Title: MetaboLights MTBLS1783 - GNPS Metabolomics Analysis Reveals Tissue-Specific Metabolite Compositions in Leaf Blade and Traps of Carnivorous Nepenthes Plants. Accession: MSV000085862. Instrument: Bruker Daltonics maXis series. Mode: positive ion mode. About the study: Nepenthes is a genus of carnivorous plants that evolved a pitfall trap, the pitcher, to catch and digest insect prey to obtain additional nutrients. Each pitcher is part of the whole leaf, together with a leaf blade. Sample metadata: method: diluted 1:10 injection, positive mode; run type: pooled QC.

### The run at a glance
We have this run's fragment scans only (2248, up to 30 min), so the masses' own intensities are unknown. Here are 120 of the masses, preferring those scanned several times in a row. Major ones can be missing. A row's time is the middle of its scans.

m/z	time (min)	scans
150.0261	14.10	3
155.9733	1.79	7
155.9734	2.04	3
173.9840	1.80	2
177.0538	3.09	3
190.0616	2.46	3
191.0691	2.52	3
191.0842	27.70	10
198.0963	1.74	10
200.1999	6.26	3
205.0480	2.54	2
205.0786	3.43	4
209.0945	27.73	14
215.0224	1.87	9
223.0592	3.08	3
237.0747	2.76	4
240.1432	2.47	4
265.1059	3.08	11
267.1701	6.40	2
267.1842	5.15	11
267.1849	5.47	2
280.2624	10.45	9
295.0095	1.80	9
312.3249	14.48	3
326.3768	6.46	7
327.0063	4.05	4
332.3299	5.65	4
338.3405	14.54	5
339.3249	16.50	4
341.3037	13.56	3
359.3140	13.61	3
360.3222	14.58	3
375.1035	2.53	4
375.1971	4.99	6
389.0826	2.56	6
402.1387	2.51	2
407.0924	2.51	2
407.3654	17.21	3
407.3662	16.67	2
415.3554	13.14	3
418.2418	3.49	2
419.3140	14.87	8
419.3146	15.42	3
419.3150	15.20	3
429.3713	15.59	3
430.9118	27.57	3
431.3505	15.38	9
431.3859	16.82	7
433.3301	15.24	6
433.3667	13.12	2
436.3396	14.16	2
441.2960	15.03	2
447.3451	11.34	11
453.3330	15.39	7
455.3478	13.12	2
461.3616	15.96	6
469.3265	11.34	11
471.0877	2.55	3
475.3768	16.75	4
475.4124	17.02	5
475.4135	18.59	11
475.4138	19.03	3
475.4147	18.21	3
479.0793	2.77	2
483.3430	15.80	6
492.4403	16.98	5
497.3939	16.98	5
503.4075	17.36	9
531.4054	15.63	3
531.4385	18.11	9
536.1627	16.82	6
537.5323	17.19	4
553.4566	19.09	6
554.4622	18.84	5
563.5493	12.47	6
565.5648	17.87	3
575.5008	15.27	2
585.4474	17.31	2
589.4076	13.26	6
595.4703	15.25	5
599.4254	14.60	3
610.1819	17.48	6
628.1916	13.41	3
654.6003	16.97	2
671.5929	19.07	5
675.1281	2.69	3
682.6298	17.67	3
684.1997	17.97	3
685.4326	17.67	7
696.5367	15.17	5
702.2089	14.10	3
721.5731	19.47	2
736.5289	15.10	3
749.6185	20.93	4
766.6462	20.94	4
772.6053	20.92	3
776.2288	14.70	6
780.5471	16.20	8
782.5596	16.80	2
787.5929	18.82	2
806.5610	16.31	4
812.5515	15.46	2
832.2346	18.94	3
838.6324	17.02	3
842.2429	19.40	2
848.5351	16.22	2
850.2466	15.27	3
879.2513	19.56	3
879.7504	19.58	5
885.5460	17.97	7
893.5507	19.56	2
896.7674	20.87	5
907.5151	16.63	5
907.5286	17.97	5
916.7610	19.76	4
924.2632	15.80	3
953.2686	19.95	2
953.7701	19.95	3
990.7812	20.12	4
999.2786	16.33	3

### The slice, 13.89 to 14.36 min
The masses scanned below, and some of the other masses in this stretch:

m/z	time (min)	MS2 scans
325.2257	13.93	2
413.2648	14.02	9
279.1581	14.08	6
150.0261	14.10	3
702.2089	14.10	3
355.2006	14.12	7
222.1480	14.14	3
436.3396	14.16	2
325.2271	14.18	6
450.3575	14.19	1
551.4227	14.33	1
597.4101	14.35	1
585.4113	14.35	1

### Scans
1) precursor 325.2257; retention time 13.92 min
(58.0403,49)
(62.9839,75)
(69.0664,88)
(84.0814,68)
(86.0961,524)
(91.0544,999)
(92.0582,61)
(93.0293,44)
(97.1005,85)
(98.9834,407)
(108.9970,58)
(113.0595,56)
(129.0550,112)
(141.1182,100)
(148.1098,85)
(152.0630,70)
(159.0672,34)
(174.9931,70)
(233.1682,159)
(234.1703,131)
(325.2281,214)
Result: The ion is C21H29N2O+. This scan alone may not settle the call. Estimated probability 0.96.
Peak assignments:
325.2281: C21H29N2O+ precursor
97.1005: C7H13+
91.0544: C7H7+
86.0961: C5H12N+
84.0814: C5H10N+

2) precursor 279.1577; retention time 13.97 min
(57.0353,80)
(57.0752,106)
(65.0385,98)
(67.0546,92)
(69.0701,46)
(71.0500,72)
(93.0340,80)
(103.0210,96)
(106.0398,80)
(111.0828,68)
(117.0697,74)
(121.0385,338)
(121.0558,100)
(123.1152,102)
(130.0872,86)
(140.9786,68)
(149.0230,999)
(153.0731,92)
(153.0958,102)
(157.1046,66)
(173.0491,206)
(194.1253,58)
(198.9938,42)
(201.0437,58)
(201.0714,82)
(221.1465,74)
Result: C16H23O4+; most likely C16H22O4 as [M+H]+. No structure assigned. Estimated probability 0.98.
Possible structures for C16H22O4 [M+H]+ (probability):
0.13 Octyl hydrogen phthalate, CCCCCCCCOC(=O)c1ccccc1C(=O)O
0.12 Dibutyl phthalate, CCCCOC(=O)c1ccccc1C(=O)OCCCC
0.04 Diisobutyl phthalate, CC(C)COC(=O)c1ccccc1C(=O)OCC(C)C
0.71 none of these
Peak assignments:
149.0230: C8H5O3+
117.0697: C9H9+
93.0340: C6H5O+
71.0500: C4H7O+
69.0701: C5H9+
67.0546: C5H7+
65.0385: C5H5+

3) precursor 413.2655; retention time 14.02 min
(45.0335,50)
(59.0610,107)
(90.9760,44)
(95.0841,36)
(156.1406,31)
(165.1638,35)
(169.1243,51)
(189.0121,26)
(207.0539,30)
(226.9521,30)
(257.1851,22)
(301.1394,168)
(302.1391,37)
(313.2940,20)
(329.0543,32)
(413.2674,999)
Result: The ion is C24H38NaO4+. This scan alone may not settle the call.

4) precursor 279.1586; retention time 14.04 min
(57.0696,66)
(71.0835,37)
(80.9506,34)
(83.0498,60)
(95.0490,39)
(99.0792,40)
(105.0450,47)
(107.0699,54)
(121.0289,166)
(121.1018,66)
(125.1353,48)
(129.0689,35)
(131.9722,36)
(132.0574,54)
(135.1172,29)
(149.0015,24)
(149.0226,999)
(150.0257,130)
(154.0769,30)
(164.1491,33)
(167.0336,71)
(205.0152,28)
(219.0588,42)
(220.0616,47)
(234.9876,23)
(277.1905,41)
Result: C16H23O4+; most likely C16H22O4 as [M+H]+. No structure assigned. Estimated probability 0.90.
Possible structures for C16H22O4 [M+H]+ (probability):
0.21 Diisobutyl phthalate, CC(C)COC(=O)c1ccccc1C(=O)OCC(C)C
0.05 Octyl hydrogen phthalate, CCCCCCCCOC(=O)c1ccccc1C(=O)O
0.05 Dibutyl phthalate, CCCCOC(=O)c1ccccc1C(=O)OCCCC
0.69 none of these
Peak assignments:
167.0336: C8H7O4+
149.0226: C8H5O3+
121.1018: C9H13+
121.0289: C7H5O2+
107.0699: C4H11O3+
83.0498: C5H7O+
57.0696: C4H9+

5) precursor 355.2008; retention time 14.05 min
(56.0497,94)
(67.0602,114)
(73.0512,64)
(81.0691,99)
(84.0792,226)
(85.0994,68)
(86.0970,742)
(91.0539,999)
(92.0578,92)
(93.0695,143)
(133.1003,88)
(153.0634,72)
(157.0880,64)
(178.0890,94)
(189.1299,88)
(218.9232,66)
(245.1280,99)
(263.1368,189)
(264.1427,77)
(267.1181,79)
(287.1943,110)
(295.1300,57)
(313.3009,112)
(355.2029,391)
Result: Best ion formula, uncertain: C21H27N2O3+. This scan alone may not settle the call. Estimated probability 0.88.
Peak assignments:
355.2029: C21H27N2O3+ precursor
245.1280: C14H17N2O2+
133.1003: C10H13+
93.0695: C7H9+
91.0539: C7H7+
86.0970: C5H12N+
81.0691: C6H9+
56.0497: C3H6N+

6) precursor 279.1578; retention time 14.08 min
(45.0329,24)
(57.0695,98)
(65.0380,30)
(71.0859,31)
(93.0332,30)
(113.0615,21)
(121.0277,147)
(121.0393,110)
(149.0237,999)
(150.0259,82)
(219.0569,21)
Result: C16H23O4+; most likely C16H22O4 as [M+H]+. No structure assigned. Estimated probability 0.98. Likely class: Benzene and substituted derivatives.
Peak assignments:
149.0237: C8H5O3+
121.0277: C7H5O2+
57.0695: C4H9+

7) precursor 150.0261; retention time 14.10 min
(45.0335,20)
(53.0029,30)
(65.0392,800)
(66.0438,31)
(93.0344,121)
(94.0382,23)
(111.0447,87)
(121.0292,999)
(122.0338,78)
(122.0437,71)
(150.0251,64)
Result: Unknown.

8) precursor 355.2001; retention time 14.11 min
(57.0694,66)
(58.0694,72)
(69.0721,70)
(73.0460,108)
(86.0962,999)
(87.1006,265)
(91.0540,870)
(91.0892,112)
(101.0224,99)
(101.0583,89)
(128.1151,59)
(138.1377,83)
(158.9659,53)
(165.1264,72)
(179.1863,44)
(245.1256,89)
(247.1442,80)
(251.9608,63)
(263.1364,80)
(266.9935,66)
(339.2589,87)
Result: The ion is C21H27N2O3+. This scan alone may not settle the call. Estimated probability 0.96.
Peak assignments:
247.1442: C14H19N2O2+
101.0224: C4H5O3+
91.0540: C7H7+
86.0962: C5H12N+
57.0694: C4H9+

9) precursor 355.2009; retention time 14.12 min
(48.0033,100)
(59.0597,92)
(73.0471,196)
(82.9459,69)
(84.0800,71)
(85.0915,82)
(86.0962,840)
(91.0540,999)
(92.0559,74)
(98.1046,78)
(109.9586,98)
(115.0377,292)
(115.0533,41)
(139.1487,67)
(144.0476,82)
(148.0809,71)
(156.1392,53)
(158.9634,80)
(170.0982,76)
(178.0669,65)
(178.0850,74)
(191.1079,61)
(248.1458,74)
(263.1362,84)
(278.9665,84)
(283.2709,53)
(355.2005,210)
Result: Best ion formula, uncertain: C21H27N2O3+. Estimated probability 0.57.
Peak assignments:
355.2005: C21H27N2O3+ precursor
156.1392: C9H18NO+
139.1487: C10H19+
115.0533: C9H7+
91.0540: C7H7+
86.0962: C5H12N+
84.0800: C5H10N+
59.0597: C2H7N2+

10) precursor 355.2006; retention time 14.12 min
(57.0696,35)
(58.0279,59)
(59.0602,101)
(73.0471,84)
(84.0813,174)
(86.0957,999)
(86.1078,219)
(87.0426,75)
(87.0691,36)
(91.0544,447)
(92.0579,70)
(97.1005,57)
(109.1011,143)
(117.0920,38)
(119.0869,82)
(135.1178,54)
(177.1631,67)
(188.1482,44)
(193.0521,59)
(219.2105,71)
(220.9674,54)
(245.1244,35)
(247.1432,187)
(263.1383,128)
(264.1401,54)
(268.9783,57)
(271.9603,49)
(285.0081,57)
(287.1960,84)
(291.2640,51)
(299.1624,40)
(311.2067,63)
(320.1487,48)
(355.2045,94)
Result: Best ion formula, uncertain: C21H27N2O3+. Estimated probability 0.59.
Peak assignments:
355.2045: C21H27N2O3+ precursor
263.1383: C14H19N2O3+
247.1432: C14H19N2O2+
177.1631: C13H21+
135.1178: C10H15+
109.1011: C8H13+
97.1005: C7H13+
91.0544: C7H7+
86.0957: C5H12N+
84.0813: C5H10N+
59.0602: C2H7N2+
58.0279: C2H4NO+

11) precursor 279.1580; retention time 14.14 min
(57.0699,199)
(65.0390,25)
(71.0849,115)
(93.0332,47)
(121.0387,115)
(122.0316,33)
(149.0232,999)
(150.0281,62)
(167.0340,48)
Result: C16H23O4+; most likely C16H22O4 as [M+H]+. No structure assigned. Estimated probability 0.99.
Peak assignments:
167.0340: C8H7O4+
149.0232: C8H5O3+
93.0332: C6H5O+
71.0849: C5H11+
57.0699: C4H9+

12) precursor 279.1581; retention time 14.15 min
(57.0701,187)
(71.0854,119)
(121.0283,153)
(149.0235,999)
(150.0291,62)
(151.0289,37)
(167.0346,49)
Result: Tentatively MEHP, CCCCC(CC)COC(=O)c1ccccc1C(=O)O (C16H22O4, [M+H]+). Estimated probability 0.64.
Possible structures for C16H22O4 [M+H]+ (probability):
0.64 MEHP, CCCCC(CC)COC(=O)c1ccccc1C(=O)O
0.04 Octyl hydrogen phthalate, CCCCCCCCOC(=O)c1ccccc1C(=O)O
0.32 none of these
Peak assignments:
167.0346: C8H7O4+
149.0235: C8H5O3+
121.0283: C7H5O2+
71.0854: C5H11+
57.0701: C4H9+

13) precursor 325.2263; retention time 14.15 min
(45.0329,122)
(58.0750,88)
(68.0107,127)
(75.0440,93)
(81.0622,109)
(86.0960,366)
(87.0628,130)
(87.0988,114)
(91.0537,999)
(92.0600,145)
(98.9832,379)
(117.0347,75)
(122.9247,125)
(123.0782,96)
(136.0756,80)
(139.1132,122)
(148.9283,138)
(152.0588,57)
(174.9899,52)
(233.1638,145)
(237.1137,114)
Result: The ion is C21H29N2O+. This scan alone may not settle the call.

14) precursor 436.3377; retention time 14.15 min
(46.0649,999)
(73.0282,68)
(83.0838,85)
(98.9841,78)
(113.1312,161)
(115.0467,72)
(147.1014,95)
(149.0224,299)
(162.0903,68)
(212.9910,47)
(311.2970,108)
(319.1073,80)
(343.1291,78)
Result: Best ion formula, uncertain: C26H46NO4+. This scan alone may not settle the call. Estimated probability 0.85.
Peak assignments:
147.1014: C7H15O3+
73.0282: C3H5O2+

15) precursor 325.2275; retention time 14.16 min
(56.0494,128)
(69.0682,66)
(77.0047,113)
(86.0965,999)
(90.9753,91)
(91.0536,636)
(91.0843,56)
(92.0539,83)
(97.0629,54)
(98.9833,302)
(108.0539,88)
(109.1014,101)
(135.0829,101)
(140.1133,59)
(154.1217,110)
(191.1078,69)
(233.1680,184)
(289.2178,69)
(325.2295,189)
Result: Best ion formula, uncertain: C21H29N2O+. This scan alone may not settle the call. Estimated probability 0.80.
Peak assignments:
325.2295: C21H29N2O+ precursor
109.1014: C8H13+
91.0536: C7H7+
86.0965: C5H12N+
56.0494: C3H6N+

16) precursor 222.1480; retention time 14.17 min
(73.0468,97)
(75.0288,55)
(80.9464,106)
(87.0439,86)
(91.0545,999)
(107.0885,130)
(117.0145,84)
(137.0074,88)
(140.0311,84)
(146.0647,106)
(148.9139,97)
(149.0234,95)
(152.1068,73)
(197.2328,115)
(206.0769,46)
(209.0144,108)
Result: Best ion formula, uncertain: C13H20NO2+. Estimated probability 0.87.
Peak assignments:
152.1068: C9H14NO+
91.0545: C7H7+
87.0439: C4H7O2+

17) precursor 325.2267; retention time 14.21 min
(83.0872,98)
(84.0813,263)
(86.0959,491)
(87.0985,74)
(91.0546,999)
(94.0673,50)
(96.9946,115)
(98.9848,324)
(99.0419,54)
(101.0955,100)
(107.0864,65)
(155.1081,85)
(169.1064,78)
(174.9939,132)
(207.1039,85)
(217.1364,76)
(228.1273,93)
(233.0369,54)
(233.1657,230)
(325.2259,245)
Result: [M]+ of C21H29N2O, probably Denatonium, CC[N+](CC)(CC(=O)Nc1c(C)cccc1C)Cc1ccccc1. Estimated probability 0.86.
Possible structures for C21H29N2O [M]+ (probability):
0.86 Denatonium, CC[N+](CC)(CC(=O)Nc1c(C)cccc1C)Cc1ccccc1
0.14 none of these
Peak assignments:
325.2259: C21H29N2O+ precursor
233.1657: C14H21N2O+
107.0864: C8H11+ (*c1c(C)cccc1C)
101.0955: C6H13O+
91.0546: C7H7+ benzyl/tropylium
86.0959: C5H12N+
84.0813: C5H10N+

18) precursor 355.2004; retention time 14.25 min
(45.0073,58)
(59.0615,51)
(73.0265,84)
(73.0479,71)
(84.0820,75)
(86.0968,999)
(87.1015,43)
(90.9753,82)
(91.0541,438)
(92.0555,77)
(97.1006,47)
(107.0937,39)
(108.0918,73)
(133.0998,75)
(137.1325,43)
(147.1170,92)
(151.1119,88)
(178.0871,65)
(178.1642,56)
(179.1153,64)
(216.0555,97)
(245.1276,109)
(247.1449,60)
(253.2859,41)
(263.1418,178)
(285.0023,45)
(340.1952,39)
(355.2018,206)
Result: The ion is C21H27N2O3+. This scan alone may not settle the call. Estimated probability 0.95.
Peak assignments:
355.2018: C21H27N2O3+ precursor
247.1449: C14H19N2O2+
245.1276: C14H17N2O2+
178.0871: C10H12NO2+
151.1119: C10H15O+
147.1170: C11H15+
137.1325: C10H17+
97.1006: C7H13+
91.0541: C7H7+
86.0968: C5H12N+

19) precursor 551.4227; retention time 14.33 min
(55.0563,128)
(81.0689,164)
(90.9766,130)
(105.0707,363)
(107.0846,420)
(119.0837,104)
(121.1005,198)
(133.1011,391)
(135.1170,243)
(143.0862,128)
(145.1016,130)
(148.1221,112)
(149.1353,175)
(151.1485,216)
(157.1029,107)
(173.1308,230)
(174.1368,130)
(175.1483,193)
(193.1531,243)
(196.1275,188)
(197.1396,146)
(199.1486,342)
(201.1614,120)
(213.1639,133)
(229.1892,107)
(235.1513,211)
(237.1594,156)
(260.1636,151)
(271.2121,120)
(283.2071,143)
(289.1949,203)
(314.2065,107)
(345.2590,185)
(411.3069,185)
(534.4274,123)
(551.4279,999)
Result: Best ion formula, uncertain: C40H55O+.

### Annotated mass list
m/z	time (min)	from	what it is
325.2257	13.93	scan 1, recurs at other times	probably C21H29N2O+ (perhaps background, or a peak's tail)
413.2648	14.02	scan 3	probably C24H38NaO4+
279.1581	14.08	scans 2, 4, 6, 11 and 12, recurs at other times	tentatively MEHP, C16H22O4 [M+H]+, usually a lab contaminant (perhaps background, or a peak's tail)
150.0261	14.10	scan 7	unassigned
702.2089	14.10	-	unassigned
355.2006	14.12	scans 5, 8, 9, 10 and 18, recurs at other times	tentatively C21H27N2O3+ (perhaps background, or a peak's tail)
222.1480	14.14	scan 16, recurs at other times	tentatively C13H20NO2+ (perhaps background, or a peak's tail)
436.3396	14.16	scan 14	tentatively C26H46NO4+
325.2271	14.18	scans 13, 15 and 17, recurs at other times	likely Denatonium, C21H29N2O [M]+, usually a lab contaminant (perhaps background, or a peak's tail)
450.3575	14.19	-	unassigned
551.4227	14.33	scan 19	tentatively C40H55O+
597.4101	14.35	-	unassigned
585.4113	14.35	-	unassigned